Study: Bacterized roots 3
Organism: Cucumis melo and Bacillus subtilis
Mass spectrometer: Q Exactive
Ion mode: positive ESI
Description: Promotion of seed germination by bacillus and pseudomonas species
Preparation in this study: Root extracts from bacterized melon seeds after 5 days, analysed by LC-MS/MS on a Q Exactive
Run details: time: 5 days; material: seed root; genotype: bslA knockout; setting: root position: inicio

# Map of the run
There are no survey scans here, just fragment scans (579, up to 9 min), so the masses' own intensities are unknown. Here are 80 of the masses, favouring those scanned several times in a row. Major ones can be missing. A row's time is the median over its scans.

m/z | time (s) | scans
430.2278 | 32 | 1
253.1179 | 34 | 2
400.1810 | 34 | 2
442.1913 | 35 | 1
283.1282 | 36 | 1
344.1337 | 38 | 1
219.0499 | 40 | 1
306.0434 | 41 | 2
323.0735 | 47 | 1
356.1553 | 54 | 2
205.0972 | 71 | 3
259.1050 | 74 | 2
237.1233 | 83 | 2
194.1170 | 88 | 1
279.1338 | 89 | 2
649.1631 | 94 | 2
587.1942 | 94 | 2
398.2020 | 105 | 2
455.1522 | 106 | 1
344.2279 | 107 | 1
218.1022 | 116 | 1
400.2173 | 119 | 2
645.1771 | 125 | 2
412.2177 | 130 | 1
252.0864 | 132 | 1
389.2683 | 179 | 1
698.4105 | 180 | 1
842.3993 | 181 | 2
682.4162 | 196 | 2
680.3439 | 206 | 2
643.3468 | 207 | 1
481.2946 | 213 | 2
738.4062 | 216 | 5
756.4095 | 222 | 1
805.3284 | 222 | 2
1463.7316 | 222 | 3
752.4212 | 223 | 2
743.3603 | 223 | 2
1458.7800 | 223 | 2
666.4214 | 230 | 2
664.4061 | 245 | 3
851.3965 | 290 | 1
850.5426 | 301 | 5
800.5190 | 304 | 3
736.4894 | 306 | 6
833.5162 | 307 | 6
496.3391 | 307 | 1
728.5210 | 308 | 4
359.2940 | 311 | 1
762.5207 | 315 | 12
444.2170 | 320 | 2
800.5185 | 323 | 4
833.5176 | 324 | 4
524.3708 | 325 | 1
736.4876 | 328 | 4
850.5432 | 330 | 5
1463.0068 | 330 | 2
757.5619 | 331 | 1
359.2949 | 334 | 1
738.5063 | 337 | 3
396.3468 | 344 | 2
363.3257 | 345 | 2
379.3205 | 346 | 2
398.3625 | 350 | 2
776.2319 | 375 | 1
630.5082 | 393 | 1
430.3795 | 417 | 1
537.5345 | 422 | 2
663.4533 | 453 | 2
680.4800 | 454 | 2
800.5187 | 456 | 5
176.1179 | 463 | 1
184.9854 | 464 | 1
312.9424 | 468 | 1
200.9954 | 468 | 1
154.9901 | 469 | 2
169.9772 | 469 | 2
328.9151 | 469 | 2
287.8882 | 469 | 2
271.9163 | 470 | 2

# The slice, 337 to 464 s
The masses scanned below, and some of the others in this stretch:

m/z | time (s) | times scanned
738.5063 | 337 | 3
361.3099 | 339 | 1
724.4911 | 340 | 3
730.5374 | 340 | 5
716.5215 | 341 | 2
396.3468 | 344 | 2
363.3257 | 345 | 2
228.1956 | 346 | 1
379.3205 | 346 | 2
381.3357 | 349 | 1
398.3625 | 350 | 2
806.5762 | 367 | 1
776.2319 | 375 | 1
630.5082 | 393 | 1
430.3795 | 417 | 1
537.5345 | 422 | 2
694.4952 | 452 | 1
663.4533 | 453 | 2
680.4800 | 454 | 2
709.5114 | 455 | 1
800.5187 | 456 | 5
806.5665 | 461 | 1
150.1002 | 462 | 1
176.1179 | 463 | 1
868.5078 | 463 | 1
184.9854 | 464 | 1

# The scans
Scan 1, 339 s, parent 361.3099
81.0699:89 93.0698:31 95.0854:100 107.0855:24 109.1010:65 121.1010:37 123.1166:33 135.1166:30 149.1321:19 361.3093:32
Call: Composition C24H41O2+; not identified further. (p = 1.00).
Peaks: 81.0699 C6H9+; 93.0698 C7H9+; 95.0854 C7H11+; 107.0855 C8H11+; 109.1010 C8H13+; 121.1010 C9H13+; 123.1166 C9H15+; 135.1166 C10H15+; 149.1321 C11H17+; 361.3093 precursor

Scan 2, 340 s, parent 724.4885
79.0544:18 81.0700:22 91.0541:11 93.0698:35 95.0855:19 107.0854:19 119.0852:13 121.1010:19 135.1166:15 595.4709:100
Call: Composition C38H72NNaO8P+; not identified further. Another ion of the same compound would help confirm this. (p = 0.93).
Peaks: 79.0544 C6H7+; 81.0700 C6H9+; 91.0541 C7H7+; 93.0698 C7H9+; 95.0855 C7H11+; 107.0854 C8H11+; 119.0852 C9H11+; 121.1010 C9H13+; 135.1166 C10H15+

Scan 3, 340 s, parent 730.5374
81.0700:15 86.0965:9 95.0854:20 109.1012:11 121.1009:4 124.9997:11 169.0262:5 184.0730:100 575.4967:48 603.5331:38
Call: Lipid: PC 32:2 (C40H76NO8P, [M+H]+). Only the total of carbons and double bonds is known.
Peaks: 81.0700 C6H9+; 86.0965 C5H12N+; 95.0854 C7H11+; 109.1012 C8H13+; 121.1009 C9H13+; 124.9997 C2H6O4P+; 169.0262 C4H10O5P+; 184.0730 C5H15NO4P+; 603.5331 C39H71O4+

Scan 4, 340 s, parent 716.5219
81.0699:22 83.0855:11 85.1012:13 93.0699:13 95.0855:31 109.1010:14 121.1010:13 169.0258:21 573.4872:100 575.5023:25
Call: Composition C39H75NO8P+; not identified further. (p = 1.00). Likely class: Glycerophospholipids.
Peaks: 81.0699 C6H9+; 83.0855 C6H11+; 85.1012 C6H13+; 93.0699 C7H9+; 95.0855 C7H11+; 109.1010 C8H13+; 121.1010 C9H13+; 169.0258 C4H10O5P+; 573.4872 C37H65O4+; 575.5023 C37H67O4+

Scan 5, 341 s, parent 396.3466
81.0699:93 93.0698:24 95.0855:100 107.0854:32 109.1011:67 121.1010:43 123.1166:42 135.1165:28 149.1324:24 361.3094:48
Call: Composition C24H46NO3+; not identified further. (p = 1.00).
Peaks: 81.0699 C6H9+; 93.0698 C7H9+; 95.0855 C7H11+; 107.0854 C8H11+; 109.1011 C8H13+; 121.1010 C9H13+; 123.1166 C9H15+; 135.1165 C10H15+; 149.1324 C11H17+; 361.3094 C24H41O2+ loss of H2O + NH3

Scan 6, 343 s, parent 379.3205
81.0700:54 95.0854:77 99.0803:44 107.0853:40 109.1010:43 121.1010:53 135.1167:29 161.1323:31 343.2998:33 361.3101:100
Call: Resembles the [M+H]+ spectrum of FA 20:2 (m/z 309.2788); the precursor differs by +C4H6O. Formula C24H42O3, [M+H]+. The scaffold is a hypothesis.
Peaks: 81.0700 C6H9+; 95.0854 C7H11+; 99.0803 C6H11O+; 107.0853 C8H11+; 109.1010 C8H13+; 121.1010 C9H13+; 135.1167 C10H15+; 161.1323 C12H17+; 343.2998 C24H39O+ loss of 2 H2O; 361.3101 C24H41O2+ loss of H2O

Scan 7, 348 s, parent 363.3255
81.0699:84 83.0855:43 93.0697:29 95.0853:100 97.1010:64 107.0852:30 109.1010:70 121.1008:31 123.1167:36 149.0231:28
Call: Composition C24H43O2+; not identified further. (p = 1.00).
Peaks: 81.0699 C6H9+; 83.0855 C6H11+; 93.0697 C7H9+; 95.0853 C7H11+; 97.1010 C7H13+; 107.0852 C8H11+; 109.1010 C8H13+; 121.1008 C9H13+; 123.1167 C9H15+

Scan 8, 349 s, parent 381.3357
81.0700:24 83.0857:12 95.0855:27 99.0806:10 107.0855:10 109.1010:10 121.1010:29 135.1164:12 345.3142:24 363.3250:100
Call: A weak lead: FA 24:1;O2, C24H46O4, [M+H-H2O]+. (p = 0.66).
Peaks: 81.0700 C6H9+; 83.0857 C6H11+; 95.0855 C7H11+; 99.0806 C6H11O+; 107.0855 C8H11+; 109.1010 C8H13+; 121.1010 C9H13+; 135.1164 C10H15+; 345.3142 C24H41O+ loss of 2 H2O; 363.3250 C24H43O2+ loss of H2O

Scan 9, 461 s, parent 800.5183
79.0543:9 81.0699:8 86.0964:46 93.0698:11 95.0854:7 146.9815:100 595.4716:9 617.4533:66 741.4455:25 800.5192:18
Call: Composition C44H76NNaO8P+; not identified further. (p = 0.97). Likely class: Glycerophospholipids.
Peaks: 79.0543 C6H7+; 81.0699 C6H9+; 86.0964 C5H12N+; 93.0698 C7H9+; 95.0854 C7H11+; 146.9815 C2H5NaO4P+; 741.4455 C41H67NaO8P+ loss of C3H9N; 800.5192 precursor

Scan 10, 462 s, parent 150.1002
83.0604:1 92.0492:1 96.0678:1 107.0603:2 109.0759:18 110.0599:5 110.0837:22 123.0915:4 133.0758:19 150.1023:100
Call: Composition C8H12N3+; not identified further. (p = 0.91).
Peaks: 92.0492 C6H6N+ loss of C2H6N2; 107.0603 C6H7N2+ loss of C2H5N; 109.0759 C6H9N2+ loss of C2H3N; 123.0915 C7H11N2+ loss of HCN; 133.0758 C8H9N2+ loss of NH3; 150.1023 precursor

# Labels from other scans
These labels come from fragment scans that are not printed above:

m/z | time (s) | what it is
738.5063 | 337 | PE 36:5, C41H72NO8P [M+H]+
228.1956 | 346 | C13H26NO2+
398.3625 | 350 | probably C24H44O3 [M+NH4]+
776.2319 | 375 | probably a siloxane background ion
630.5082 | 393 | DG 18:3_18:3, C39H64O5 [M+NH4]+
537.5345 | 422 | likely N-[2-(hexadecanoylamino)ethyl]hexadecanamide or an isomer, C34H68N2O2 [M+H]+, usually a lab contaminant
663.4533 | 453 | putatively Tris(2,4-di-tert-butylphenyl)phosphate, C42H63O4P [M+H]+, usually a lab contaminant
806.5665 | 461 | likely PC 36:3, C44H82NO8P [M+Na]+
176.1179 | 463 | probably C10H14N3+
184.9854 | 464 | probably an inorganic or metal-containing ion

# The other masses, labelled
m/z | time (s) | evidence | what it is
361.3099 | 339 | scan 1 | C24H41O2+
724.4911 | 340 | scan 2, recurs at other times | probably C38H72NNaO8P+ (perhaps background, or a peak's tail)
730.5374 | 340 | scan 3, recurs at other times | PC 32:2, C40H76NO8P [M+H]+ (perhaps background, or a peak's tail)
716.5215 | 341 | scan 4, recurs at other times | C39H75NO8P+ (perhaps background, or a peak's tail)
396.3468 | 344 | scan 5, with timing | probably [M+NH4]+ of the molecule that gives 379.3205 (C24H42O3)
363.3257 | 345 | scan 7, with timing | probably [M+H-2H2O]+ of the molecule that gives 381.3357 (tentatively FA 24:1;O2)
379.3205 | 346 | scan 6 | probably C24H42O3 [M+H]+
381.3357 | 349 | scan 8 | tentatively FA 24:1;O2, C24H46O4 [M+H-H2O]+
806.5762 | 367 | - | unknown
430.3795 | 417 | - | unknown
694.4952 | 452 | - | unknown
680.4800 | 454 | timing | probably [M+NH4]+ of the molecule that gives 663.4533 (putatively Tris(2,4-di-tert-butylphenyl)phosphate), usually a lab contaminant
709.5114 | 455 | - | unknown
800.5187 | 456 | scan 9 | C44H76NNaO8P+
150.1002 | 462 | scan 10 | C8H12N3+
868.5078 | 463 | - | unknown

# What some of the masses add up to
- At 346 s, 2 masses probably come from one molecule, C24H42O3: 379.3205 [M+H]+ and 396.3468 [M+NH4]+.
- At 349 s, 2 masses probably come from one molecule, tentatively FA 24:1;O2 (C24H46O4): 381.3357 [M+H-H2O]+ and 363.3257 [M+H-2H2O]+.
- At 453 s, 2 masses probably come from one molecule, putatively Tris(2,4-di-tert-butylphenyl)phosphate (C42H63O4P), usually a lab contaminant: 663.4533 [M+H]+ and 680.4800 [M+NH4]+.